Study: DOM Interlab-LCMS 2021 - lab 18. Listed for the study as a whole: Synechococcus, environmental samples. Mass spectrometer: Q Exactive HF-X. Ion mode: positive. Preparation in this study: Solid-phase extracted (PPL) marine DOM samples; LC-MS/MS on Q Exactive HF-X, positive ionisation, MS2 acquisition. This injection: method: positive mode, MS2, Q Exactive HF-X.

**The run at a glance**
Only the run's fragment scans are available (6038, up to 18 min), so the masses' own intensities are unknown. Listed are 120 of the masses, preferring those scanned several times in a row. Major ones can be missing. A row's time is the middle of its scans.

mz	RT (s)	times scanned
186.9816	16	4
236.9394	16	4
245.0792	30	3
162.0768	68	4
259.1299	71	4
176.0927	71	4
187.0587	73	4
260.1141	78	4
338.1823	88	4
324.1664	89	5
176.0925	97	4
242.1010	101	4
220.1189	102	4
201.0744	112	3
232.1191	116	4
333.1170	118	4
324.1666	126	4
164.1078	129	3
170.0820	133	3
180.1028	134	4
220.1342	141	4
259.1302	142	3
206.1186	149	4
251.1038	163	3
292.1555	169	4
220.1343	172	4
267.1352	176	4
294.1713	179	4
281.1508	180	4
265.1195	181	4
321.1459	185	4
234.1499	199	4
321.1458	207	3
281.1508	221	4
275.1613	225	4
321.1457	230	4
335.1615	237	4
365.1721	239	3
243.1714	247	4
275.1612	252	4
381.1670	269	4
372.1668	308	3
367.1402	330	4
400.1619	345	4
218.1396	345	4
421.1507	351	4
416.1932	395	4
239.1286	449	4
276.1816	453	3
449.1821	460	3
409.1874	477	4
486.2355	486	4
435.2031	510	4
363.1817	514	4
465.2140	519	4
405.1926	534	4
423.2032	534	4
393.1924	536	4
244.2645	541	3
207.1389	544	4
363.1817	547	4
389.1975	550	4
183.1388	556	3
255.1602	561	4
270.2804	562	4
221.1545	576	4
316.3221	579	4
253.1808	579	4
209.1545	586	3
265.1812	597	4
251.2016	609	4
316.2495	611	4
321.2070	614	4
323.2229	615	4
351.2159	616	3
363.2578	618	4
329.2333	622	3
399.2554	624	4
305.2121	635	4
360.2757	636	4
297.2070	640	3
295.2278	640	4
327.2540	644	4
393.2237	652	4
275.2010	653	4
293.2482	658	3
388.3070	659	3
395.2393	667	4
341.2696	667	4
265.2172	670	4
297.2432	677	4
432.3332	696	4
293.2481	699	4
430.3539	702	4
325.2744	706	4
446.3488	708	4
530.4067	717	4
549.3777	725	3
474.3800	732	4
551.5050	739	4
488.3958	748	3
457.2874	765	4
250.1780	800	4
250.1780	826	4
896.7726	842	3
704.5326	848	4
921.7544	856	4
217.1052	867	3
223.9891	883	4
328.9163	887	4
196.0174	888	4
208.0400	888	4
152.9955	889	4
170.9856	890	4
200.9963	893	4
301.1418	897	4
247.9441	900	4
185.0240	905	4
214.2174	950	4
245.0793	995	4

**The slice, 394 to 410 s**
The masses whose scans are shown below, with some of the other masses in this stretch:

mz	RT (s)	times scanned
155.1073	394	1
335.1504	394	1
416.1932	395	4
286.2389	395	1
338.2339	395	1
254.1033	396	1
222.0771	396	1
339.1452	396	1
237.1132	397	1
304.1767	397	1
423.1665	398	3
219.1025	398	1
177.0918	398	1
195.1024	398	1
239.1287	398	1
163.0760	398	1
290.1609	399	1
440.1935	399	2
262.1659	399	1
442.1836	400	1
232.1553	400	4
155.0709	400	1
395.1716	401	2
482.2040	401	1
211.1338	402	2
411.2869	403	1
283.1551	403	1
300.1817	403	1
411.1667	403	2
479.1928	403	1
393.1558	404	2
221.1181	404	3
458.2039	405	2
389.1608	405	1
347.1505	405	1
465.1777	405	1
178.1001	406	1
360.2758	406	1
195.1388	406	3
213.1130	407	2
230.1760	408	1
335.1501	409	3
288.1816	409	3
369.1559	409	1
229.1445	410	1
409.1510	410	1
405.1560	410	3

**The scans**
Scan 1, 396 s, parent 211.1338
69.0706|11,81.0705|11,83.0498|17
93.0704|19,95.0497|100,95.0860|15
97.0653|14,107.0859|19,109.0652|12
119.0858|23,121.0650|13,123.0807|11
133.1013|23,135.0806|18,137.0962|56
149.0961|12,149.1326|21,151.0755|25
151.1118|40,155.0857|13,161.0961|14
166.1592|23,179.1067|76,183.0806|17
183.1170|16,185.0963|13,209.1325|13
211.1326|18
C12H19O3+; most likely C12H18O3 as [M+H]+. No structure assigned. Confidence 0.94.
Fragment ions: 211.1326 precursor | 179.1067 C11H15O2+ | 161.0961 C11H13O+ | 151.1118 C10H15O+ | 151.0755 C9H11O2+ | 149.1326 C11H17+ | 149.0961 C10H13O+ | 137.0962 C9H13O+ | 135.0806 C9H11O+ | 133.1013 C10H13+ | 123.0807 C8H11O+ | 121.0650 C8H9O+ | 119.0858 C9H11+ | 109.0652 C7H9O+ | 107.0859 C8H11+ | 97.0653 C6H9O+ | 95.0860 C7H11+ | 95.0497 C6H7O+ | 93.0704 C7H9+ | 83.0498 C5H7O+ | 81.0705 C6H9+ | 69.0706 C5H9+

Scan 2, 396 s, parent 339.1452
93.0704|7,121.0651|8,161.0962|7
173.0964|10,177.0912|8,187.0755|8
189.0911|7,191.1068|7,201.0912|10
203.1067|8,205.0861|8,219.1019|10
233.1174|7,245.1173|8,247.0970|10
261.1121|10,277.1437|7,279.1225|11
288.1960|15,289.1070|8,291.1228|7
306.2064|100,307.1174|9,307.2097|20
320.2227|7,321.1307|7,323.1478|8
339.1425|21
C17H23O7+; most likely C17H22O7 as [M+H]+. No structure assigned. Much of the strong signal is not assigned to this ion.

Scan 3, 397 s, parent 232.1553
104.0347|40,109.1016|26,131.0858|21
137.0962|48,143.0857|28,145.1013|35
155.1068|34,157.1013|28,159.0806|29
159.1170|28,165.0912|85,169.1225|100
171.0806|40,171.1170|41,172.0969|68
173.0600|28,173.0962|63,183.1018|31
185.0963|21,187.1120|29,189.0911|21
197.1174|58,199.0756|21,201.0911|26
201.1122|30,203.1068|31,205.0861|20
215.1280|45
Composition C11H22NO4+; not identified further. Confidence 1.00.
Fragment ions: 215.1280 C11H19O4+ | 201.1122 C10H17O4+ | 197.1174 C11H17O3+ | 183.1018 C10H15O3+ | 172.0969 C8H14NO3+ | 169.1225 C10H17O2+ | 165.0912 C10H13O2+ | 155.1068 C9H15O2+ | 143.0857 C11H11+ | 137.0962 C9H13O+ | 131.0858 C10H11+ | 109.1016 C8H13+

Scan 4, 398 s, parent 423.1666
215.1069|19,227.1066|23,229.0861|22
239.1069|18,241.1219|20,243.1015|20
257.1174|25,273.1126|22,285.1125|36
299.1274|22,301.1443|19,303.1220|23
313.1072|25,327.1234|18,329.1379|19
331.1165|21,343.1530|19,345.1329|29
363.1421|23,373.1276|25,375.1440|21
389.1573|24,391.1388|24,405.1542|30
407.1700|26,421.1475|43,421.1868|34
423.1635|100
C21H27O9+; most likely C21H26O9 as [M+H]+. No structure assigned. Confidence 0.86.
Fragment ions: 423.1635 precursor | 405.1542 C21H25O8+ | 391.1388 C20H23O8+ | 375.1440 C20H23O7+ | 373.1276 C20H21O7+ | 345.1329 C19H21O6+ | 343.1530 C20H23O5+ | 331.1165 C18H19O6+ | 329.1379 C19H21O5+ | 327.1234 C19H19O5+ | 313.1072 C18H17O5+ | 303.1220 C17H19O5+ | 301.1443 C18H21O4+ | 299.1274 C18H19O4+ | 285.1125 C17H17O4+ | 273.1126 C16H17O4+ | 257.1174 C16H17O3+ | 243.1015 C15H15O3+ | 241.1219 C16H17O2+ | 239.1069 C16H15O2+ | 229.0861 C14H13O3+ | 227.1066 C15H15O2+ | 215.1069 C14H15O2+

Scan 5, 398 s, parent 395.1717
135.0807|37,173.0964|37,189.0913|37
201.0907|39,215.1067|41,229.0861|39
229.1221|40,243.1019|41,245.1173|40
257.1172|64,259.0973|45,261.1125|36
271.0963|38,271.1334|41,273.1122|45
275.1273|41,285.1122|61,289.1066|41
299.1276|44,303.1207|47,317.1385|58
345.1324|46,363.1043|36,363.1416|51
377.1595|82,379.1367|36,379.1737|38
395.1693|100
Tentative composition C20H27O8+. Confidence 0.86.
Fragment ions: 395.1693 precursor | 377.1595 C20H25O7+ | 345.1324 C19H21O6+ | 317.1385 C18H21O5+ | 299.1276 C18H19O4+ | 289.1066 C16H17O5+ | 285.1122 C17H17O4+ | 275.1273 C16H19O4+ | 273.1122 C16H17O4+ | 271.1334 C17H19O3+ | 261.1125 C15H17O4+ | 259.0973 C15H15O4+ | 257.1172 C16H17O3+ | 245.1173 C15H17O3+ | 243.1019 C15H15O3+ | 229.1221 C15H17O2+ | 229.0861 C14H13O3+ | 215.1067 C14H15O2+ | 201.0907 C13H13O2+ | 189.0913 C12H13O2+ | 173.0964 C12H13O+ | 135.0807 C9H11O+

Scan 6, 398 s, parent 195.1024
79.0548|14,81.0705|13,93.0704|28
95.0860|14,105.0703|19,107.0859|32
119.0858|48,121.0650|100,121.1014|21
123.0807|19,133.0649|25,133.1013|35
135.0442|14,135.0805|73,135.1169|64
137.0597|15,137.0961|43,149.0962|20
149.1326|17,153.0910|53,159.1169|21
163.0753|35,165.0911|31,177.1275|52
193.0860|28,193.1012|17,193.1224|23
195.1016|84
Composition C11H15O3+; not identified further. Confidence 1.00.
Fragment ions: 195.1016 precursor | 165.0911 C10H13O2+ | 163.0753 C10H11O2+ | 153.0910 C9H13O2+ | 149.0962 C10H13O+ | 137.0961 C9H13O+ | 137.0597 C8H9O2+ | 135.0805 C9H11O+ | 135.0442 C8H7O2+ | 133.1013 C10H13+ | 133.0649 C9H9O+ | 123.0807 C8H11O+ | 121.1014 C9H13+ | 121.0650 C8H9O+ | 119.0858 C9H11+ | 107.0859 C8H11+ | 105.0703 C8H9+ | 95.0860 C7H11+ | 93.0704 C7H9+ | 81.0705 C6H9+ | 79.0548 C6H7+

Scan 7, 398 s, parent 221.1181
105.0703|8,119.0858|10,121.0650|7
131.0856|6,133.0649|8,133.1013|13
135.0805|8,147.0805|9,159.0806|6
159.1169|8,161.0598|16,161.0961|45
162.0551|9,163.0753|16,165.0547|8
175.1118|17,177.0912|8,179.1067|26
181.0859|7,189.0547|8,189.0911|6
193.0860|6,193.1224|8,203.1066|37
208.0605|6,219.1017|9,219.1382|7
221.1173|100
Composition C13H17O3+; not identified further. Confidence 0.99.
Fragment ions: 221.1173 precursor | 203.1066 C13H15O2+ | 193.1224 C12H17O2+ | 193.0860 C11H13O3+ | 189.0911 C12H13O2+ | 181.0859 C10H13O3+ | 179.1067 C11H15O2+ | 177.0912 C11H13O2+ | 175.1118 C12H15O+ | 165.0547 C9H9O3+ | 163.0753 C10H11O2+ | 161.0961 C11H13O+ | 161.0598 C10H9O2+ | 159.1169 C12H15+ | 159.0806 C11H11O+ | 147.0805 C10H11O+ | 135.0805 C9H11O+ | 133.1013 C10H13+ | 133.0649 C9H9O+ | 131.0856 C10H11+ | 121.0650 C8H9O+ | 119.0858 C9H11+ | 105.0703 C8H9+

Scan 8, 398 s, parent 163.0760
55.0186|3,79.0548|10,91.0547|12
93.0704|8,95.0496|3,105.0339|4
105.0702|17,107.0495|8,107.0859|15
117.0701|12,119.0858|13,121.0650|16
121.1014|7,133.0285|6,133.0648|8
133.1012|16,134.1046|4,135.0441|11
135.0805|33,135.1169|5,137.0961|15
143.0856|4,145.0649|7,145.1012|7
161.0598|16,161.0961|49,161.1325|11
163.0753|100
Composition C10H11O2+; not identified further. Confidence 1.00.
Fragment ions: 163.0753 precursor | 145.0649 C10H9O+ | 135.0805 C9H11O+ | 135.0441 C8H7O2+ | 133.0648 C9H9O+ | 133.0285 C8H5O2+ | 121.0650 C8H9O+ | 119.0858 C9H11+ | 117.0701 C9H9+ | 107.0859 C8H11+ | 107.0495 C7H7O+ | 105.0702 C8H9+ | 105.0339 C7H5O+ | 95.0496 C6H7O+ | 93.0704 C7H9+ | 91.0547 C7H7+ | 79.0548 C6H7+ | 55.0186 C3H3O+

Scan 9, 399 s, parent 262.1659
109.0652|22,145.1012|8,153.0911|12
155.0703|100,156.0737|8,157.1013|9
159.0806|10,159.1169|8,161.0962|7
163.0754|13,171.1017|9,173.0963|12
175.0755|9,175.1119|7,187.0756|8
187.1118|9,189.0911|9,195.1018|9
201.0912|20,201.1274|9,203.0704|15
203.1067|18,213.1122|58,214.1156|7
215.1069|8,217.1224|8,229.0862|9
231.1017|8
Composition C12H24NO5+; not identified further. This scan alone may not settle the call.

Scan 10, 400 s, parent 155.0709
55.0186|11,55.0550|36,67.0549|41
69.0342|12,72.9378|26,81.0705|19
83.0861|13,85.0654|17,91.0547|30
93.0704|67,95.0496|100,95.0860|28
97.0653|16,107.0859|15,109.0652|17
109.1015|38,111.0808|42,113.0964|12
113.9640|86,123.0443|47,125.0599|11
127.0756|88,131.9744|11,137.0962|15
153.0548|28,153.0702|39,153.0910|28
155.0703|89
Composition C8H11O3+; not identified further. Confidence 1.00.
Fragment ions: 155.0703 precursor | 127.0756 C7H11O2+ | 125.0599 C7H9O2+ | 123.0443 C7H7O2+ | 111.0808 C7H11O+ | 109.0652 C7H9O+ | 97.0653 C6H9O+ | 95.0496 C6H7O+ | 93.0704 C7H9+ | 91.0547 C7H7+ | 85.0654 C5H9O+ | 83.0861 C6H11+ | 81.0705 C6H9+ | 69.0342 C4H5O+ | 67.0549 C5H7+ | 55.0550 C4H7+ | 55.0186 C3H3O+

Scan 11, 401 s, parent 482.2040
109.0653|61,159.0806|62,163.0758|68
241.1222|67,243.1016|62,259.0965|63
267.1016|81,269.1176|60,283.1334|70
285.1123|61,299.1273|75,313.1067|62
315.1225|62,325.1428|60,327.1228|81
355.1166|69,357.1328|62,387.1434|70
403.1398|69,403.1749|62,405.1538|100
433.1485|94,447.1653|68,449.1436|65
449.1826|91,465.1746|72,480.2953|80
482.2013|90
Tentative composition C23H32NO10+. Another ion of the same compound would help confirm this. Confidence 0.67.
Fragment ions: 482.2013 precursor | 465.1746 C23H29O10+ | 447.1653 C23H27O9+ | 433.1485 C22H25O9+ | 405.1538 C21H25O8+ | 403.1749 C22H27O7+ | 403.1398 C21H23O8+ | 387.1434 C21H23O7+ | 357.1328 C20H21O6+ | 355.1166 C20H19O6+ | 325.1428 C20H21O4+ | 315.1225 C18H19O5+ | 299.1273 C18H19O4+ | 285.1123 C17H17O4+ | 283.1334 C18H19O3+ | 269.1176 C17H17O3+ | 259.0965 C15H15O4+ | 243.1016 C15H15O3+ | 241.1222 C16H17O2+ | 163.0758 C10H11O2+ | 159.0806 C11H11O+ | 109.0653 C7H9O+

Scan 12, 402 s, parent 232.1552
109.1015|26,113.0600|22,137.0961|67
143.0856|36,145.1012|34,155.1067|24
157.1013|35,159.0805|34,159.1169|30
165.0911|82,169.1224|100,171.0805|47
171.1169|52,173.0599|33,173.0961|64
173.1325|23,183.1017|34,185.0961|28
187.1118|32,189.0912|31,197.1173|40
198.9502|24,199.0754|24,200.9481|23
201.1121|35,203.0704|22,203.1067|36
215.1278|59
C11H22NO4+; most likely C11H18O4 as [M+NH4]+. No structure assigned.

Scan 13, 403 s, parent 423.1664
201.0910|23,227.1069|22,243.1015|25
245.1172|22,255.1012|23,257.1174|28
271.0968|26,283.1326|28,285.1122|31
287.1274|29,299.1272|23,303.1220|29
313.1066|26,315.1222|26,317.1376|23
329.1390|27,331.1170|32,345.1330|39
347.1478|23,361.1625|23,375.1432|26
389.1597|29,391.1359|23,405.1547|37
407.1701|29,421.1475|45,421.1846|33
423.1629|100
C21H27O9+; most likely C21H26O9 as [M+H]+. No structure assigned. Confidence 0.87.
Fragment ions: 423.1629 precursor | 405.1547 C21H25O8+ | 375.1432 C20H23O7+ | 347.1478 C19H23O6+ | 345.1330 C19H21O6+ | 331.1170 C18H19O6+ | 329.1390 C19H21O5+ | 317.1376 C18H21O5+ | 315.1222 C18H19O5+ | 313.1066 C18H17O5+ | 303.1220 C17H19O5+ | 299.1272 C18H19O4+ | 287.1274 C17H19O4+ | 285.1122 C17H17O4+ | 283.1326 C18H19O3+ | 271.0968 C16H15O4+ | 257.1174 C16H17O3+ | 255.1012 C16H15O3+ | 245.1172 C15H17O3+ | 243.1015 C15H15O3+ | 227.1069 C15H15O2+ | 201.0910 C13H13O2+

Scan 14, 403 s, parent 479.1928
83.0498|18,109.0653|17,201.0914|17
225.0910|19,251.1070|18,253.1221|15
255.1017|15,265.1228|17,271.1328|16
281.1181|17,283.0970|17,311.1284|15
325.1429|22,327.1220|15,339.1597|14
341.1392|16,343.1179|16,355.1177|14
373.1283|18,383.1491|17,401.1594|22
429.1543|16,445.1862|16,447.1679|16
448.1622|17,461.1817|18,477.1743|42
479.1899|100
Tentative composition C24H31O10+. Confidence 0.90.
Fragment ions: 479.1899 precursor | 461.1817 C24H29O9+ | 447.1679 C23H27O9+ | 429.1543 C23H25O8+ | 401.1594 C22H25O7+ | 383.1491 C22H23O6+ | 373.1283 C20H21O7+ | 343.1179 C19H19O6+ | 341.1392 C20H21O5+ | 339.1597 C21H23O4+ | 327.1220 C19H19O5+ | 325.1429 C20H21O4+ | 311.1284 C19H19O4+ | 283.0970 C17H15O4+ | 281.1181 C18H17O3+ | 271.1328 C17H19O3+ | 265.1228 C18H17O2+ | 255.1017 C16H15O3+ | 253.1221 C17H17O2+ | 251.1070 C17H15O2+ | 225.0910 C15H13O2+ | 201.0914 C13H13O2+ | 109.0653 C7H9O+ | 83.0498 C5H7O+

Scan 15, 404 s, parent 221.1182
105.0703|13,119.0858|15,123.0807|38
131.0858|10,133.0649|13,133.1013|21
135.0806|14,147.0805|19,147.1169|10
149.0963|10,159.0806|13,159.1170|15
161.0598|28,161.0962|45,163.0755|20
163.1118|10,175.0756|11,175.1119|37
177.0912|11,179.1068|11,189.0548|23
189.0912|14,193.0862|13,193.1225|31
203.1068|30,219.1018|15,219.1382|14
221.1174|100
Composition C13H17O3+; not identified further. Confidence 1.00.
Fragment ions: 221.1174 precursor | 203.1068 C13H15O2+ | 193.1225 C12H17O2+ | 193.0862 C11H13O3+ | 189.0912 C12H13O2+ | 179.1068 C11H15O2+ | 177.0912 C11H13O2+ | 175.1119 C12H15O+ | 175.0756 C11H11O2+ | 163.1118 C11H15O+ | 163.0755 C10H11O2+ | 161.0962 C11H13O+ | 161.0598 C10H9O2+ | 159.1170 C12H15+ | 159.0806 C11H11O+ | 149.0963 C10H13O+ | 147.1169 C11H15+ | 147.0805 C10H11O+ | 135.0806 C9H11O+ | 133.1013 C10H13+ | 133.0649 C9H9O+ | 131.0858 C10H11+ | 123.0807 C8H11O+ | 119.0858 C9H11+ | 105.0703 C8H9+

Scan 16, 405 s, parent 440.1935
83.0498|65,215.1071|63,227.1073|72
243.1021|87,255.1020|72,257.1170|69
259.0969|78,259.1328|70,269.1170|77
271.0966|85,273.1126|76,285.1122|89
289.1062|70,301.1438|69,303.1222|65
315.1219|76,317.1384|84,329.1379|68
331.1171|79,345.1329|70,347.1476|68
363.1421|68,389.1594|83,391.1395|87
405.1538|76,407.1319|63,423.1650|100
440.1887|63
Tentative composition C21H30NO9+. Confidence 0.81.
Fragment ions: 440.1887 precursor | 423.1650 C21H27O9+ | 405.1538 C21H25O8+ | 391.1395 C20H23O8+ | 347.1476 C19H23O6+ | 345.1329 C19H21O6+ | 331.1171 C18H19O6+ | 329.1379 C19H21O5+ | 317.1384 C18H21O5+ | 315.1219 C18H19O5+ | 303.1222 C17H19O5+ | 301.1438 C18H21O4+ | 289.1062 C16H17O5+ | 273.1126 C16H17O4+ | 259.1328 C16H19O3+ | 259.0969 C15H15O4+ | 257.1170 C16H17O3+ | 243.1021 C15H15O3+ | 227.1073 C15H15O2+ | 215.1071 C14H15O2+ | 83.0498 C5H7O+

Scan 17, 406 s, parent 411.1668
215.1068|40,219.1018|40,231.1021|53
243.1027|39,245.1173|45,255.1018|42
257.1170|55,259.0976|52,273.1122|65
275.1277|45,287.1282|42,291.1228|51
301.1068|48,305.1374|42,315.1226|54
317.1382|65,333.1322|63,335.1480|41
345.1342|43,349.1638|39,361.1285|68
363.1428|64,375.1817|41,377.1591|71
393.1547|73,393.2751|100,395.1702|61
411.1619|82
C20H27O9+; most likely C20H26O9 as [M+H]+. No structure assigned. Confidence 0.95.
Fragment ions: 411.1619 precursor | 393.1547 C20H25O8+ | 363.1428 C19H23O7+ | 361.1285 C19H21O7+ | 349.1638 C19H25O6+ | 345.1342 C19H21O6+ | 335.1480 C18H23O6+ | 333.1322 C18H21O6+ | 317.1382 C18H21O5+ | 315.1226 C18H19O5+ | 305.1374 C17H21O5+ | 301.1068 C17H17O5+ | 291.1228 C16H19O5+ | 287.1282 C17H19O4+ | 275.1277 C16H19O4+ | 273.1122 C16H17O4+ | 259.0976 C15H15O4+ | 257.1170 C16H17O3+ | 245.1173 C15H17O3+ | 243.1027 C15H15O3+ | 231.1021 C14H15O3+ | 219.1018 C13H15O3+ | 215.1068 C14H15O2+

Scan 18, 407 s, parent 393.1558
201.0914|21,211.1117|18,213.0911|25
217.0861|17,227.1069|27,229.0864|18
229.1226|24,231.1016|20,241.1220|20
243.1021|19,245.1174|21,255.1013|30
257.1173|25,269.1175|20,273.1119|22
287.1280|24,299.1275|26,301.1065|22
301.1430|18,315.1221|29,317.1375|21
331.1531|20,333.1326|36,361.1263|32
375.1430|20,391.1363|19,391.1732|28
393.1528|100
C20H25O8+; most likely C20H24O8 as [M+H]+. No structure assigned. Confidence 0.89.
Fragment ions: 393.1528 precursor | 375.1430 C20H23O7+ | 333.1326 C18H21O6+ | 331.1531 C19H23O5+ | 317.1375 C18H21O5+ | 315.1221 C18H19O5+ | 301.1430 C18H21O4+ | 301.1065 C17H17O5+ | 299.1275 C18H19O4+ | 287.1280 C17H19O4+ | 273.1119 C16H17O4+ | 269.1175 C17H17O3+ | 257.1173 C16H17O3+ | 255.1013 C16H15O3+ | 245.1174 C15H17O3+ | 243.1021 C15H15O3+ | 241.1220 C16H17O2+ | 231.1016 C14H15O3+ | 229.1226 C15H17O2+ | 229.0864 C14H13O3+ | 227.1069 C15H15O2+ | 217.0861 C13H13O3+ | 213.0911 C14H13O2+ | 211.1117 C15H15O+ | 201.0914 C13H13O2+

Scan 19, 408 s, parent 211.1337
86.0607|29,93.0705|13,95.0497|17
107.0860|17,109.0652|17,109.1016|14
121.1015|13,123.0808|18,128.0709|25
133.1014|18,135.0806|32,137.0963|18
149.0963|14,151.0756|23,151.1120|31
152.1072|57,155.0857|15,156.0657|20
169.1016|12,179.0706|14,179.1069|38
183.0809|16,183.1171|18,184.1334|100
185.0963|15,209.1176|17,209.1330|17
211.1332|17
Mass differences fit CH4O to 179.1069, C2H4O2 to 151.1120. Fragments with one fitting formula: 155.0857 C12H11+, 133.1014 C10H13+, 121.1015 C9H13+, 109.1016 C8H13+, 109.0652 C7H9O+, 107.0860 C8H11+, 95.0497 C6H7O+, 93.0705 C7H9+.

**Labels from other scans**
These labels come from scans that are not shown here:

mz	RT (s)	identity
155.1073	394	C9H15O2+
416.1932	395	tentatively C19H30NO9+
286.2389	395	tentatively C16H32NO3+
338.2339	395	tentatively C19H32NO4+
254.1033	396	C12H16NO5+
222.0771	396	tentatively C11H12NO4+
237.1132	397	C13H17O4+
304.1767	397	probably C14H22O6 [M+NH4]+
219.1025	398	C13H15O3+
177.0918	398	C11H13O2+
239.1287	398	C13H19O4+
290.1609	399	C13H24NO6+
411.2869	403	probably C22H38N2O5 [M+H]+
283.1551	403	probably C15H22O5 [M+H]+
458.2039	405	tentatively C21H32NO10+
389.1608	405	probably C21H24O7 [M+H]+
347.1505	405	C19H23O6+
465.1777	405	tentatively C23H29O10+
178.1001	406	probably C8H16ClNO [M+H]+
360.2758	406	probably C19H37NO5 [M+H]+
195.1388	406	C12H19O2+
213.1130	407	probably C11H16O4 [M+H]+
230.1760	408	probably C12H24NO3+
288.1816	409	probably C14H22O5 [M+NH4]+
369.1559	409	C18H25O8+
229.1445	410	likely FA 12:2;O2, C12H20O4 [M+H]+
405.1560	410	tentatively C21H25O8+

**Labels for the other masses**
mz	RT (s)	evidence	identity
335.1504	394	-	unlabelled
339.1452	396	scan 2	probably C17H22O7 [M+H]+ (the spectrum may be mixed)
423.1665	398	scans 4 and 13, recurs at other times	probably C21H26O9 [M+H]+ (perhaps background, or a peak's tail)
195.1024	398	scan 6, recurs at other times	C11H15O3+ (perhaps background, or a peak's tail)
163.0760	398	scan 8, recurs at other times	C10H11O2+ (perhaps background, or a peak's tail)
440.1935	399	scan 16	tentatively C21H30NO9+
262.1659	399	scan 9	probably C12H24NO5+
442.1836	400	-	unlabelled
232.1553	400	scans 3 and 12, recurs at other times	probably C11H18O4 [M+NH4]+ (perhaps background, or a peak's tail)
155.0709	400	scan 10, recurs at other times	C8H11O3+ (perhaps background, or a peak's tail)
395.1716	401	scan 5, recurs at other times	tentatively C20H27O8+ (perhaps background, or a peak's tail)
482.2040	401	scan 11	tentatively C23H32NO10+
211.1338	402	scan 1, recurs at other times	probably C12H18O3 [M+H]+ (perhaps background, or a peak's tail)
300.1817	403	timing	probably [M+NH4]+ of the molecule that gives 283.1551 (C15H22O5)
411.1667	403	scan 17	probably C20H26O9 [M+H]+
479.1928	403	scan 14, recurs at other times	tentatively C24H31O10+ (perhaps background, or a peak's tail)
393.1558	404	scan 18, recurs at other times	probably C20H24O8 [M+H]+ (perhaps background, or a peak's tail)
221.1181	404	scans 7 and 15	C13H17O3+
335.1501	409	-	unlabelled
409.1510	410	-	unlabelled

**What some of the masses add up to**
- At 403 s, 2 masses probably come from one molecule, C15H22O5: 283.1551 [M+H]+ and 300.1817 [M+NH4]+.